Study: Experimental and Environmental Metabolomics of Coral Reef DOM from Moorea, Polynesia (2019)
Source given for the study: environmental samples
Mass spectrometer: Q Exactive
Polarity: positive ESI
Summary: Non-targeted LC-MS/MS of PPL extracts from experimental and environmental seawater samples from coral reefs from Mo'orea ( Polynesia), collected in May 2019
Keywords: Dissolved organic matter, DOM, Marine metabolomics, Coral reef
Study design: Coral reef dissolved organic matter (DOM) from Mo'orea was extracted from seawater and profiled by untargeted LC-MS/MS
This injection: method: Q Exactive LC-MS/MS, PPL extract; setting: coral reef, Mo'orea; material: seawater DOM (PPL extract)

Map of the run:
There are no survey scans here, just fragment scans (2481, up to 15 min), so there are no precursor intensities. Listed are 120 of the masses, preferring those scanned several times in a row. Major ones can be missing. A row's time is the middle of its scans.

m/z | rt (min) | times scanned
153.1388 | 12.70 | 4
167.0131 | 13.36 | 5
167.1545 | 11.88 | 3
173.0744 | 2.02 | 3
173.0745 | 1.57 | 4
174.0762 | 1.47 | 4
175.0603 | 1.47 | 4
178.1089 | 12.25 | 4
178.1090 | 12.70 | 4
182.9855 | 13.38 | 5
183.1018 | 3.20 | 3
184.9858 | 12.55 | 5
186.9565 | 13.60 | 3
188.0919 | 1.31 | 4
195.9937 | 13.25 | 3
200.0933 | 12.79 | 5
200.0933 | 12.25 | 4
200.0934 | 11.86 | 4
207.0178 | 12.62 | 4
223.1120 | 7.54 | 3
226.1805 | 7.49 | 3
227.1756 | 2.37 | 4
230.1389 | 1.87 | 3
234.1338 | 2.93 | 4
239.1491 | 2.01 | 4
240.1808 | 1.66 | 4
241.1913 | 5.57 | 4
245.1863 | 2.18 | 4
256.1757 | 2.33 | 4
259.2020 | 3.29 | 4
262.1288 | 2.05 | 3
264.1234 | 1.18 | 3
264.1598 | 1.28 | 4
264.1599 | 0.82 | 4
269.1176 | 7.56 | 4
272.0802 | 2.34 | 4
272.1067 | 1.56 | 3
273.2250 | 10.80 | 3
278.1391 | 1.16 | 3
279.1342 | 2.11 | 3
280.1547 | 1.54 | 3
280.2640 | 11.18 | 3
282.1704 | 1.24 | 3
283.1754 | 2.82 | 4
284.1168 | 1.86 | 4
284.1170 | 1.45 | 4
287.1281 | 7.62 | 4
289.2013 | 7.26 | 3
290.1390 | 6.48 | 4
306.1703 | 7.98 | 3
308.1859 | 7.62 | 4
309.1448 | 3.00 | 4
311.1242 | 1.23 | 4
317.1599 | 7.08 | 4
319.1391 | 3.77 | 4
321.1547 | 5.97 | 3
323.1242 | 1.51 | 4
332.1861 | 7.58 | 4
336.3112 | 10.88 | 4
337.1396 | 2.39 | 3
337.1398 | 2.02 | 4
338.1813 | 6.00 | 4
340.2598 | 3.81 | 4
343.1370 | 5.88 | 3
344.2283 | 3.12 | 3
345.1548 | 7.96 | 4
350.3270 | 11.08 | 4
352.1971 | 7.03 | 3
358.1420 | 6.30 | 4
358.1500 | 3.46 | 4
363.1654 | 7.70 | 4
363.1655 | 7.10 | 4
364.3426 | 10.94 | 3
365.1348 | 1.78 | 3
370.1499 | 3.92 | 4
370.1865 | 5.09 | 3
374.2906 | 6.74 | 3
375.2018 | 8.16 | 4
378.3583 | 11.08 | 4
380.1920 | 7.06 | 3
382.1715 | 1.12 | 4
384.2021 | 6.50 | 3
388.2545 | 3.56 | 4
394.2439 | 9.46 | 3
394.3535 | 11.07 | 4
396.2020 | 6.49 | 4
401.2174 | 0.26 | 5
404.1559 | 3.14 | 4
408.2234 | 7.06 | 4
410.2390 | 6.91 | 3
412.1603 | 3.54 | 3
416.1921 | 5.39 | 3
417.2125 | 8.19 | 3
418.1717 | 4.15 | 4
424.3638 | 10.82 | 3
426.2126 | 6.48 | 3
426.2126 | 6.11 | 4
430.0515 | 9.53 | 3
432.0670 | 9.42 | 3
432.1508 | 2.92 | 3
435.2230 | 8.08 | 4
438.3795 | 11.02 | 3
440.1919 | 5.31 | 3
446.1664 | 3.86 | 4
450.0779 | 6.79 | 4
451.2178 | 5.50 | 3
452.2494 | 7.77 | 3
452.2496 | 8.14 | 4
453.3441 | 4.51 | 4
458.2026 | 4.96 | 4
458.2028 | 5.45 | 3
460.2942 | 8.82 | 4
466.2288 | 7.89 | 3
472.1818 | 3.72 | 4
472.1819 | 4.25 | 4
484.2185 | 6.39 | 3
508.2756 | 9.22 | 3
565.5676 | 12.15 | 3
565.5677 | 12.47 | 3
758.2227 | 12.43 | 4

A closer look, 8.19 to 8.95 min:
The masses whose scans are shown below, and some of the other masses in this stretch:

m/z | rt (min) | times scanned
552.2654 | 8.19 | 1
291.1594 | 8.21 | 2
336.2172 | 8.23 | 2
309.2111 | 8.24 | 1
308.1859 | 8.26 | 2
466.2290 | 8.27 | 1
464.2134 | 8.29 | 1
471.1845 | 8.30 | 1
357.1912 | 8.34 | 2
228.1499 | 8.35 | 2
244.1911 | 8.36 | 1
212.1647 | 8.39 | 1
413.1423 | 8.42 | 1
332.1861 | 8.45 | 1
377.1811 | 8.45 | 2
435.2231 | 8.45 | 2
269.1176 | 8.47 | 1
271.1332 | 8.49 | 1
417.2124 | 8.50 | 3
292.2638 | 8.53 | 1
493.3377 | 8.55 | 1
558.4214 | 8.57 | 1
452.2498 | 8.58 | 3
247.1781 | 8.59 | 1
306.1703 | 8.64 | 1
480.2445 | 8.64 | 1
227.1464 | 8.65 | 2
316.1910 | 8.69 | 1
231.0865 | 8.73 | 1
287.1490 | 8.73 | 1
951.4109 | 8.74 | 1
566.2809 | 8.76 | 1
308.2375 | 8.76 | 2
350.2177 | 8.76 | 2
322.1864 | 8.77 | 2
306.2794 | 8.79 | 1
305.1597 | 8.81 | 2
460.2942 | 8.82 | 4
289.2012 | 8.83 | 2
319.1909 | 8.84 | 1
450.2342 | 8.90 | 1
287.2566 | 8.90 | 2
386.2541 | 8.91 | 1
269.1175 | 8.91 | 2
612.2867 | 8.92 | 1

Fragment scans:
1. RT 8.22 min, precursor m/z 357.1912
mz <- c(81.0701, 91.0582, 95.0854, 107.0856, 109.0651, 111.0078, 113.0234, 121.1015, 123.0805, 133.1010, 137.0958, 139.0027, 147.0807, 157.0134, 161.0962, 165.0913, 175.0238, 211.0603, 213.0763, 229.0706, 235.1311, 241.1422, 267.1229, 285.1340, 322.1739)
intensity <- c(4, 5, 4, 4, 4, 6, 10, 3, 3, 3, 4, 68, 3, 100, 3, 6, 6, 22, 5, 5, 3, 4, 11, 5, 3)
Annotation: Ion formula C18H29O7+; adduct and structure open.
Peak formulas, by exact mass:
m/z 81.0701 C6H9+
m/z 107.0856 C8H11+
m/z 111.0078 C5H3O3+
m/z 113.0234 C5H5O3+
m/z 157.0134 C6H5O5+
m/z 165.0913 C10H13O2+ (C8H16O5 lost)
m/z 175.0238 C6H7O6+ (C12H22O lost)
m/z 211.0603 C10H11O5+ (C8H18O2 lost)
m/z 213.0763 C10H13O5+ (C8H16O2 lost)
m/z 229.0706 C10H13O6+ (C8H16O lost)
m/z 267.1229 C14H19O5+ (C4H10O2 lost)
m/z 285.1340 C14H21O6+ (C4H8O lost)

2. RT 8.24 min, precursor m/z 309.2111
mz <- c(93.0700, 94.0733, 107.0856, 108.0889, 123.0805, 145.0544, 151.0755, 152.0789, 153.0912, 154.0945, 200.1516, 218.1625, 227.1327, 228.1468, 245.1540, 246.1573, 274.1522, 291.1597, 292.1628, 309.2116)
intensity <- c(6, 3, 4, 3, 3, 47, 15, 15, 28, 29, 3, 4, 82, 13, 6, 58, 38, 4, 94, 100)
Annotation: Tentative composition C16H29N4S+. Some main peaks are unassigned, so the spectrum may be mixed.

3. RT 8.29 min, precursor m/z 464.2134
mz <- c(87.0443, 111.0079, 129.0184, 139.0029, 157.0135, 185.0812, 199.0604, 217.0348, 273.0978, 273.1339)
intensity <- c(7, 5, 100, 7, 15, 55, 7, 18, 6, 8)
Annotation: C20H34NO11+; most likely C20H30O11 as [M+NH4]+. No structure assigned.
Peak formulas, by exact mass:
m/z 87.0443 C4H7O2+
m/z 111.0079 C5H3O3+
m/z 129.0184 C5H5O4+
m/z 157.0135 C6H5O5+
m/z 185.0812 C9H13O4+
m/z 199.0604 C9H11O5+
m/z 217.0348 C8H9O7+
m/z 273.0978 C12H17O7+ (C8H17NO4 lost)
m/z 273.1339 C13H21O6+ (C7H13NO5 lost)

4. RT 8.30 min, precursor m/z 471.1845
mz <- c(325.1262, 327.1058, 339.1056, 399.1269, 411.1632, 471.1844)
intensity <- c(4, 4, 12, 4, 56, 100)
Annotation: C20H32NaO11+; most likely C20H32O11 as [M+Na]+. No structure assigned.
Peak formulas, by exact mass:
m/z 325.1262 C14H22NaO7+ (C6H10O4 lost)
m/z 327.1058 C13H20NaO8+ (C7H12O3 lost)
m/z 339.1056 C14H20NaO8+ (C6H12O3 lost)
m/z 399.1269 C16H24NaO10+ (C4H8O lost)
m/z 411.1632 C18H28NaO9+ (C2H4O2 lost)
m/z 471.1844 precursor

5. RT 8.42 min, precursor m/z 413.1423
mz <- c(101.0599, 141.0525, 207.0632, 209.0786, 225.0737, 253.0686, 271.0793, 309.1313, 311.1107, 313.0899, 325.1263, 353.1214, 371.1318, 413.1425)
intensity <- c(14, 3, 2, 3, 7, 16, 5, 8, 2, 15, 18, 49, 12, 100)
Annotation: C17H26NaO10+; most likely C17H26O10 as [M+Na]+. No structure assigned. Class: Carboxylic acids and derivatives.
Peak formulas, by exact mass:
m/z 101.0599 C5H9O2+
m/z 141.0525 C5H10NaO3+
m/z 207.0632 C9H12NaO4+
m/z 209.0786 C9H14NaO4+
m/z 225.0737 C9H14NaO5+ (C8H12O5 lost)
m/z 253.0686 C10H14NaO6+ (C7H12O4 lost)
m/z 271.0793 C10H16NaO7+ (C7H10O3 lost)
m/z 309.1313 C14H22NaO6+ (C3H4O4 lost)
m/z 313.0899 C12H18NaO8+ (C5H8O2 lost)
m/z 325.1263 C14H22NaO7+ (C3H4O3 lost)
m/z 353.1214 C15H22NaO8+ (C2H4O2 lost)
m/z 371.1318 C15H24NaO9+ (C2H2O lost)
m/z 413.1425 precursor

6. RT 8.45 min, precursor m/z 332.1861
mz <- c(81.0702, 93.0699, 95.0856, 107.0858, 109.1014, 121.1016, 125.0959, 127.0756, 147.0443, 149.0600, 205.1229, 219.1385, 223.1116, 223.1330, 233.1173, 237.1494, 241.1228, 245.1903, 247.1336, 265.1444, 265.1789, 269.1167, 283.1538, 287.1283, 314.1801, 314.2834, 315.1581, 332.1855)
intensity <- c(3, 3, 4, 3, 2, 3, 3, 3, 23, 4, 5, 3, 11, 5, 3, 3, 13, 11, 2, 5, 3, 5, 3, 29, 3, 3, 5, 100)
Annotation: C19H26NO4+; most likely C19H22O4 as [M+NH4]+. No structure assigned.
Peak formulas, by exact mass:
m/z 81.0702 C6H9+
m/z 93.0699 C7H9+
m/z 95.0856 C7H11+
m/z 107.0858 C8H11+
m/z 109.1014 C8H13+
m/z 121.1016 C9H13+
m/z 125.0959 C8H13O+
m/z 127.0756 C7H11O2+
m/z 147.0443 C9H7O2+ (C10H19NO2 lost)
m/z 149.0600 C9H9O2+ (C10H17NO2 lost)
m/z 205.1229 C13H17O2+ (C6H9NO2 lost)
m/z 219.1385 C14H19O2+ (C5H7NO2 lost)
m/z 223.1116 C16H15O+
m/z 223.1330 C13H19O3+ (C6H7NO lost)
m/z 233.1173 C14H17O3+ (C5H9NO lost)
m/z 237.1494 C14H21O3+ (C5H5NO lost)
m/z 241.1228 C16H17O2+ (C3H9NO2 lost)
m/z 245.1903 C17H25O+ (C2HNO3 lost)
m/z 247.1336 C15H19O3+ (C4H7NO lost)
m/z 265.1444 C15H21O4+ (C4H5N lost)
m/z 269.1167 C17H17O3+
m/z 287.1283 C17H19O4+ (C2H7N lost)
m/z 332.1855 precursor

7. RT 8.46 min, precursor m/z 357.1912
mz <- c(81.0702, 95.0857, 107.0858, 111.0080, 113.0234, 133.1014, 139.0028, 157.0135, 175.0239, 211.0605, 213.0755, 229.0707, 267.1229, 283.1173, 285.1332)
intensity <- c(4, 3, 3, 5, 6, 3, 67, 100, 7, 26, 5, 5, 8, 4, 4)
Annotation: Ion formula C18H29O7+; adduct and structure open.
Peak formulas, by exact mass:
m/z 111.0080 C5H3O3+
m/z 113.0234 C5H5O3+
m/z 157.0135 C6H5O5+
m/z 175.0239 C6H7O6+ (C12H22O lost)
m/z 211.0605 C10H11O5+ (C8H18O2 lost)
m/z 213.0755 C10H13O5+ (C8H16O2 lost)
m/z 229.0707 C10H13O6+ (C8H16O lost)
m/z 267.1229 C14H19O5+ (C4H10O2 lost)
m/z 283.1173 C14H19O6+ (C4H10O lost)

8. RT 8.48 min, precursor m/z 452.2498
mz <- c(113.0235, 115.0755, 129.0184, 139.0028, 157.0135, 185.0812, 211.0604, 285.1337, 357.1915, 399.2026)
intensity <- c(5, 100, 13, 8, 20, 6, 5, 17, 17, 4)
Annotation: C20H38NO10+; most likely C20H34O10 as [M+NH4]+. No structure assigned. Class: Carboxylic acids and derivatives.
Peak formulas, by exact mass:
m/z 113.0235 C5H5O3+
m/z 115.0755 C6H11O2+
m/z 129.0184 C5H5O4+
m/z 157.0135 C6H5O5+
m/z 185.0812 C9H13O4+
m/z 211.0604 C10H11O5+
m/z 357.1915 C18H29O7+

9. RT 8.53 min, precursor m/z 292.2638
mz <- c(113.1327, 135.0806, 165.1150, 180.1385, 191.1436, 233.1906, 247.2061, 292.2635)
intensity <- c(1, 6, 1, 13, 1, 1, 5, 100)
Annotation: C19H34NO+; most likely C19H33NO as [M+H]+. No structure assigned. Class: Benzene and substituted derivatives.
Peak formulas, by exact mass:
m/z 113.1327 C8H17+ (C11H17NO lost)
m/z 135.0806 C9H11O+ (C10H23N lost)
m/z 180.1385 C11H18NO+ (C8H16 lost)
m/z 191.1436 C13H19O+ (C6H15N lost)
m/z 233.1906 C16H25O+ (C3H9N lost)
m/z 247.2061 C17H27O+ (C2H7N lost)
m/z 292.2635 precursor

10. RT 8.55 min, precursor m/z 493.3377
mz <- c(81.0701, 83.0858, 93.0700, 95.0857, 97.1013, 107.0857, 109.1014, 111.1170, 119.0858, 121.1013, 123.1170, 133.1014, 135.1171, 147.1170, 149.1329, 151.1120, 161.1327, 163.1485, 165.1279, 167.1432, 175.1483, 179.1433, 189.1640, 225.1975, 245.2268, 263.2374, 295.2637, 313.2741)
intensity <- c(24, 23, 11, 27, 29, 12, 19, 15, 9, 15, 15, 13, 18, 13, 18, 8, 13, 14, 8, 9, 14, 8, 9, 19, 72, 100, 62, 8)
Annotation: Tentative composition C25H49O9+.
Peak formulas, by exact mass:
m/z 81.0701 C6H9+
m/z 83.0858 C6H11+
m/z 93.0700 C7H9+
m/z 95.0857 C7H11+
m/z 97.1013 C7H13+
m/z 107.0857 C8H11+
m/z 109.1014 C8H13+
m/z 111.1170 C8H15+
m/z 119.0858 C9H11+
m/z 121.1013 C9H13+
m/z 123.1170 C9H15+
m/z 133.1014 C10H13+
m/z 135.1171 C10H15+
m/z 147.1170 C11H15+
m/z 149.1329 C11H17+
m/z 151.1120 C10H15O+
m/z 161.1327 C12H17+
m/z 163.1485 C12H19+
m/z 165.1279 C11H17O+
m/z 167.1432 C11H19O+
m/z 175.1483 C13H19+
m/z 179.1433 C12H19O+
m/z 189.1640 C14H21+
m/z 245.2268 C18H29+
m/z 263.2374 C18H31O+
m/z 295.2637 C19H35O2+ (C6H14O7 lost)
m/z 313.2741 C19H37O3+ (C6H12O6 lost)

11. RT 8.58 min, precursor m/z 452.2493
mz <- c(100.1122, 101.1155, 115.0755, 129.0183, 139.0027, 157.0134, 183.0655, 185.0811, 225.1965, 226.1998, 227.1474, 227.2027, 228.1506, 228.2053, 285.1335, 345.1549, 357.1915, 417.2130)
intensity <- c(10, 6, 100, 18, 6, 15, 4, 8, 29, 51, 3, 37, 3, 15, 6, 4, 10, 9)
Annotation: C20H38NO10+; most likely C20H34O10 as [M+NH4]+. No structure assigned. Class: Carboxylic acids and derivatives.
Peak formulas, by exact mass:
m/z 115.0755 C6H11O2+
m/z 129.0183 C5H5O4+
m/z 157.0134 C6H5O5+
m/z 185.0811 C9H13O4+
m/z 357.1915 C18H29O7+
m/z 417.2130 C20H33O9+ (H2O + NH3 lost)

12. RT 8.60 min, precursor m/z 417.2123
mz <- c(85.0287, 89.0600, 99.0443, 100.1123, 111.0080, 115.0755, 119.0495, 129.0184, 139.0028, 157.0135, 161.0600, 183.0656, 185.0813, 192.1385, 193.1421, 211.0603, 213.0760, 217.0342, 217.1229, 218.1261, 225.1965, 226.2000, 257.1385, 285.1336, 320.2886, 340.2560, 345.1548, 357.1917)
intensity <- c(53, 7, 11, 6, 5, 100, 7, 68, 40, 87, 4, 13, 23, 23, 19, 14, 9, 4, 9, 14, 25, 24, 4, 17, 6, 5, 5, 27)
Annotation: Comes out with scan 8, and together they fit one molecule, C20H34O10, as [M+NH4]+ there and [M+H-H2O]+ here. That would make the ion C20H33O9+.
Peak formulas, by exact mass:
m/z 85.0287 C4H5O2+
m/z 89.0600 C4H9O2+
m/z 99.0443 C5H7O2+
m/z 111.0080 C5H3O3+
m/z 115.0755 C6H11O2+
m/z 119.0495 C8H7O+
m/z 129.0184 C5H5O4+
m/z 157.0135 C6H5O5+
m/z 183.0656 C9H11O4+
m/z 185.0813 C9H13O4+
m/z 211.0603 C10H11O5+
m/z 213.0760 C10H13O5+
m/z 217.0342 C8H9O7+
m/z 217.1229 C14H17O2+
m/z 257.1385 C13H21O5+ (C7H12O4 lost)
m/z 285.1336 C14H21O6+ (C6H12O3 lost)
m/z 345.1548 C16H25O8+ (C4H8O lost)
m/z 357.1917 C18H29O7+ (C2H4O2 lost)

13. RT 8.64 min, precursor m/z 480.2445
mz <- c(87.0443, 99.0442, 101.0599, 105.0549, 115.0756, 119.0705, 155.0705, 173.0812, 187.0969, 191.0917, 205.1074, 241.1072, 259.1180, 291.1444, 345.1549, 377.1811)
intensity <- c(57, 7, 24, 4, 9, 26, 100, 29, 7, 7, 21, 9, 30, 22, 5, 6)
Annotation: C21H38NO11+; most likely C21H34O11 as [M+NH4]+. No structure assigned. Class: Carboxylic acids and derivatives.
Candidates for C21H34O11 [M+NH4]+, with the chance of each:
0.18 COC(=O)CC(C)OC(=O)CC(C)OC(=O)CC(C)OC(=O)CC(C)OC(=O)CC(C)O (in silico)
0.82 none of these
Peak formulas, by exact mass:
m/z 87.0443 C4H7O2+
m/z 99.0442 C5H7O2+
m/z 101.0599 C5H9O2+
m/z 115.0756 C6H11O2+
m/z 119.0705 C5H11O3+
m/z 155.0705 C8H11O3+
m/z 173.0812 C8H13O4+
m/z 187.0969 C9H15O4+
m/z 191.0917 C8H15O5+
m/z 205.1074 C9H17O5+
m/z 241.1072 C12H17O5+
m/z 259.1180 C12H19O6+
m/z 291.1444 C13H23O7+ (C8H15NO4 lost)
m/z 345.1549 C16H25O8+ (C5H13NO3 lost)
m/z 377.1811 C17H29O9+ (C4H9NO2 lost)

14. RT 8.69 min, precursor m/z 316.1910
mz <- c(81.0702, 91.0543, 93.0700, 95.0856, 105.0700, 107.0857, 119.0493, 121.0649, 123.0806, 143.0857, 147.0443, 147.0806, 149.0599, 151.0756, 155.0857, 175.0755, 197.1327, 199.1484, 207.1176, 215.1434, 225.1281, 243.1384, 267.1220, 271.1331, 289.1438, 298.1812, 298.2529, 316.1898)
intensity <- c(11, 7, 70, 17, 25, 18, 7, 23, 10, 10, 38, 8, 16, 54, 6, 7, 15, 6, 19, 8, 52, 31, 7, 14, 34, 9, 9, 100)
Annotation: C19H26NO3+; most likely C19H25NO3 as [M+H]+. No structure assigned.
Peak formulas, by exact mass:
m/z 81.0702 C6H9+
m/z 91.0543 C7H7+
m/z 93.0700 C7H9+
m/z 95.0856 C7H11+
m/z 105.0700 C8H9+
m/z 107.0857 C8H11+
m/z 119.0493 C8H7O+ (C11H19NO2 lost)
m/z 121.0649 C8H9O+ (C11H17NO2 lost)
m/z 123.0806 C8H11O+ (C11H15NO2 lost)
m/z 143.0857 C11H11+ (C8H15NO3 lost)
m/z 147.0443 C9H7O2+ (C10H19NO lost)
m/z 147.0806 C10H11O+ (C9H15NO2 lost)
m/z 149.0599 C9H9O2+ (C10H17NO lost)
m/z 151.0756 C9H11O2+ (C10H15NO lost)
m/z 155.0857 C12H11+ (C7H15NO3 lost)
m/z 175.0755 C11H11O2+ (C8H15NO lost)
m/z 197.1327 C15H17+ (C4H9NO3 lost)
m/z 199.1484 C15H19+ (C4H7NO3 lost)
m/z 207.1176 C16H15+
m/z 215.1434 C15H19O+ (C4H7NO2 lost)
m/z 225.1281 C16H17O+ (C3H9NO2 lost)
m/z 243.1384 C16H19O2+ (C3H7NO lost)
m/z 271.1331 C17H19O3+ (C2H7N lost)
m/z 298.1812 C19H24NO2+ (H2O lost)
m/z 316.1898 precursor

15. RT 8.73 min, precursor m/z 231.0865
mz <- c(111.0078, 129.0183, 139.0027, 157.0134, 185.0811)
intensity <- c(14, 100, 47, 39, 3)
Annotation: Ion formula C10H15O6+; adduct and structure open. Class: Carboxylic acids and derivatives.
Peak formulas, by exact mass:
m/z 111.0078 C5H3O3+ (C5H12O3 lost)
m/z 129.0183 C5H5O4+ (C5H10O2 lost)
m/z 157.0134 C6H5O5+ (C4H10O lost)

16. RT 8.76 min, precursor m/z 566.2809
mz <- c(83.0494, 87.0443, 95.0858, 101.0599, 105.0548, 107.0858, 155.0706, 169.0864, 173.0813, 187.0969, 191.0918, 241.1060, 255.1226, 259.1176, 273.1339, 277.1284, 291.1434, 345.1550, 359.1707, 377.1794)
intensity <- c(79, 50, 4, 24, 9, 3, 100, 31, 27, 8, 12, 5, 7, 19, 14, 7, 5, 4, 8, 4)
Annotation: C25H44NO13+; most likely C25H40O13 as [M+NH4]+. No structure assigned. Class: Carboxylic acids and derivatives.
Peak formulas, by exact mass:
m/z 83.0494 C5H7O+
m/z 87.0443 C4H7O2+
m/z 101.0599 C5H9O2+
m/z 105.0548 C4H9O3+
m/z 155.0706 C8H11O3+
m/z 169.0864 C9H13O3+
m/z 173.0813 C8H13O4+
m/z 187.0969 C9H15O4+
m/z 191.0918 C8H15O5+
m/z 255.1226 C13H19O5+
m/z 259.1176 C12H19O6+
m/z 273.1339 C13H21O6+
m/z 277.1284 C12H21O7+
m/z 291.1434 C13H23O7+
m/z 359.1707 C17H27O8+

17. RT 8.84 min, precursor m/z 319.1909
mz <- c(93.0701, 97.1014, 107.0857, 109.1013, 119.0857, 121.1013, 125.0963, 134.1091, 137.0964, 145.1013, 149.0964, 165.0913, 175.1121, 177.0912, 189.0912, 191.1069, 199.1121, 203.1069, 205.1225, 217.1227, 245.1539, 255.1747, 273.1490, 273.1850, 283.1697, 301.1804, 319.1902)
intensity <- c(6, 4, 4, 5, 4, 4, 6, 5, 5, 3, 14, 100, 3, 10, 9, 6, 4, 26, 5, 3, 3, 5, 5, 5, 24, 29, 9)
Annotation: C19H27O4+; most likely C19H26O4 as [M+H]+. No structure assigned.
Candidates for C19H26O4 [M+H]+, with the chance of each:
0.12 Cc1c(C)c2c(c(C)c1O)C=CC(C)(CCCC(C)C(=O)O)O2 (in silico)
0.88 none of these
Peak formulas, by exact mass:
m/z 93.0701 C7H9+
m/z 107.0857 C8H11+
m/z 109.1013 C8H13+
m/z 119.0857 C9H11+
m/z 121.1013 C9H13+ (C10H14O4 lost)
m/z 125.0963 C8H13O+ (C11H14O3 lost)
m/z 137.0964 C9H13O+ (C10H14O3 lost)
m/z 149.0964 C10H13O+ (C9H14O3 lost)
m/z 165.0913 C10H13O2+ (C9H14O2 lost)
m/z 177.0912 C11H13O2+ (C8H14O2 lost)
m/z 189.0912 C12H13O2+ (C7H14O2 lost)
m/z 191.1069 C12H15O2+ (C7H12O2 lost)
m/z 199.1121 C14H15O+ (C5H12O3 lost)
m/z 203.1069 C13H15O2+ (C6H12O2 lost)
m/z 205.1225 C13H17O2+ (C6H10O2 lost)
m/z 255.1747 C18H23O+ (CH2O2 + H2O lost)
m/z 273.1490 C17H21O3+ (C2H6O lost)
m/z 273.1850 C18H25O2+ (CH2O2 lost)
m/z 283.1697 C19H23O2+ (2 H2O lost)
m/z 301.1804 C19H25O3+ (H2O lost)
m/z 319.1902 precursor

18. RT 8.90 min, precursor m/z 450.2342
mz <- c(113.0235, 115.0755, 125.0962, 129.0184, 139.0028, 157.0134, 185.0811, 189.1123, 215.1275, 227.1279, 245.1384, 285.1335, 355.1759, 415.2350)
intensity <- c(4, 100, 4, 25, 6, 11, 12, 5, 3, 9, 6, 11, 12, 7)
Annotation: Candidate ion formulas, none certain: C20H36NO10+, score 0.87. Top candidate: [M+NH4]+ of C20H32O10. If C20H36NO10+: fragment formulas: 355.1759 C18H27O7+, 285.1335 C14H21O6+, 245.1384 C12H21O5+, 227.1279 C12H19O4+, 189.1123 C9H17O4+, 185.0811 C9H13O4+, 157.0134 C6H5O5+, 129.0184 C5H5O4+, 115.0755 C6H11O2+.

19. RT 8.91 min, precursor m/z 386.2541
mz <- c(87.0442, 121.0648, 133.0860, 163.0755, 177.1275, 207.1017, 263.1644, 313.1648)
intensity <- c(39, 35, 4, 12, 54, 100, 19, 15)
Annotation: Ion formula C20H36NO6+; adduct and structure open. Class: Benzene and substituted derivatives.
Peak formulas, by exact mass:
m/z 87.0442 C4H7O2+
m/z 121.0648 C8H9O+
m/z 163.0755 C10H11O2+
m/z 177.1275 C12H17O+
m/z 207.1017 C12H15O3+
m/z 313.1648 C16H25O6+ (C4H11N lost)

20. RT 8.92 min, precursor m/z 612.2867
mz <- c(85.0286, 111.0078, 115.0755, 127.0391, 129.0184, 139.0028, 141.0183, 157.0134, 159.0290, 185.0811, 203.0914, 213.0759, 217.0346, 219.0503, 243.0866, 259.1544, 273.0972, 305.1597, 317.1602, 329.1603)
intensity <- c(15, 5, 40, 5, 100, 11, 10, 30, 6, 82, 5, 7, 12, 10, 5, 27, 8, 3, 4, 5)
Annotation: C26H46NO15+; most likely C26H42O15 as [M+NH4]+. No structure assigned. Class: Carboxylic acids and derivatives.
Peak formulas, by exact mass:
m/z 85.0286 C4H5O2+
m/z 111.0078 C5H3O3+
m/z 115.0755 C6H11O2+
m/z 127.0391 C6H7O3+
m/z 129.0184 C5H5O4+
m/z 141.0183 C6H5O4+
m/z 157.0134 C6H5O5+
m/z 159.0290 C6H7O5+
m/z 185.0811 C9H13O4+
m/z 203.0914 C9H15O5+
m/z 213.0759 C10H13O5+
m/z 217.0346 C8H9O7+
m/z 219.0503 C8H11O7+
m/z 243.0866 C11H15O6+
m/z 259.1544 C13H23O5+
m/z 273.0972 C12H17O7+
m/z 329.1603 C16H25O7+

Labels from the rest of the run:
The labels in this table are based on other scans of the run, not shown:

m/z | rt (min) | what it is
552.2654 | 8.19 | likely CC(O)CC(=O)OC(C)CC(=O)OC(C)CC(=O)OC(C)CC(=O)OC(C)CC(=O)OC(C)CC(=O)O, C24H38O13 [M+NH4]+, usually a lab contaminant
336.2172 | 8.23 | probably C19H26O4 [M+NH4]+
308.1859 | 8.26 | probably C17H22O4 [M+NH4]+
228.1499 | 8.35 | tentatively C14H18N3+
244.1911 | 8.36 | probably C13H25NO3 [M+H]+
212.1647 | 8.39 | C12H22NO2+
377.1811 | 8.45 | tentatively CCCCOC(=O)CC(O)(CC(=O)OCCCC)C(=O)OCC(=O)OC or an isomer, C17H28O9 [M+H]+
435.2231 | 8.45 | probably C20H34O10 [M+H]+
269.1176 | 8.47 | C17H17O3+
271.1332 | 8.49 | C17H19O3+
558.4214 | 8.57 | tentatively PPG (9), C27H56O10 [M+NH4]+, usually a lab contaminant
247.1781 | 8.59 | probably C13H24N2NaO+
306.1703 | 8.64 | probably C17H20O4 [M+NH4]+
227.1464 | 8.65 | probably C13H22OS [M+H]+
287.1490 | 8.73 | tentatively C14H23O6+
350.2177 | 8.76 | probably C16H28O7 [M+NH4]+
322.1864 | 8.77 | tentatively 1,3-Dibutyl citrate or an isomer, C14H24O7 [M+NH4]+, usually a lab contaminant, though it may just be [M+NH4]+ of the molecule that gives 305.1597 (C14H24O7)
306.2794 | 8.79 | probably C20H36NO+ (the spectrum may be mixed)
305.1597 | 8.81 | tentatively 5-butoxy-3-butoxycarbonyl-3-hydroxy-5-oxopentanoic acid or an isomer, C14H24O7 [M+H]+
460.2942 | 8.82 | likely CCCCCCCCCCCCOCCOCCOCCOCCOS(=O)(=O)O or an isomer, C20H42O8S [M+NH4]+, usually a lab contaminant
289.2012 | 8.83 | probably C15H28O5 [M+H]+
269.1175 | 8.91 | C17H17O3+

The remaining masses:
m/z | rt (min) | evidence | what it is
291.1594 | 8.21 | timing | probably [M+H]+ of the molecule that gives 308.1859 (C17H22O4)
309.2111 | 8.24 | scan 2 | tentatively C16H29N4S+ (the spectrum may be mixed)
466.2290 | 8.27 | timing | probably [M+NH4]+ of the molecule that gives 471.1845 (C20H32O11)
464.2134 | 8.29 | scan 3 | probably C20H30O11 [M+NH4]+
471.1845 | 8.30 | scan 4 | probably C20H32O11 [M+Na]+
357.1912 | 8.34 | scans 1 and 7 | C18H29O7+
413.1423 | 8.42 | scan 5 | probably C17H26O10 [M+Na]+
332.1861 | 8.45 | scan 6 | probably C19H22O4 [M+NH4]+
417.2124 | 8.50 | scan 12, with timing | probably [M+H-H2O]+ of the molecule that gives 452.2498 (C20H34O10)
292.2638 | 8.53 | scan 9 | probably C19H33NO [M+H]+
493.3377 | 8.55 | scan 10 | tentatively C25H49O9+
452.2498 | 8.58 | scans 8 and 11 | probably C20H34O10 [M+NH4]+
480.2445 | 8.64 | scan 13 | probably C21H34O11 [M+NH4]+
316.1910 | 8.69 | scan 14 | probably C19H25NO3 [M+H]+
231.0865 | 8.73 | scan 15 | C10H15O6+
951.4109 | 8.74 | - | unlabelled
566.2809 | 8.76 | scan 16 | probably C25H40O13 [M+NH4]+
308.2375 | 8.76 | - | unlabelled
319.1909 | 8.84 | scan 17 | probably C19H26O4 [M+H]+
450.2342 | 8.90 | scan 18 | unlabelled
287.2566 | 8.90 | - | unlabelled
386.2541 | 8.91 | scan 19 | C20H36NO6+
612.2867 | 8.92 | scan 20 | probably C26H42O15 [M+NH4]+

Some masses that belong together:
- At 8.26 min, 2 masses probably come from one molecule, C17H22O4: 308.1859 [M+NH4]+ and 291.1594 [M+H]+.
- At 8.30 min, 2 masses probably come from one molecule, C20H32O11: 471.1845 [M+Na]+ and 466.2290 [M+NH4]+.
- At 8.58 min, 2 masses probably come from one molecule, C20H34O10: 452.2498 [M+NH4]+ and 417.2124 [M+H-H2O]+.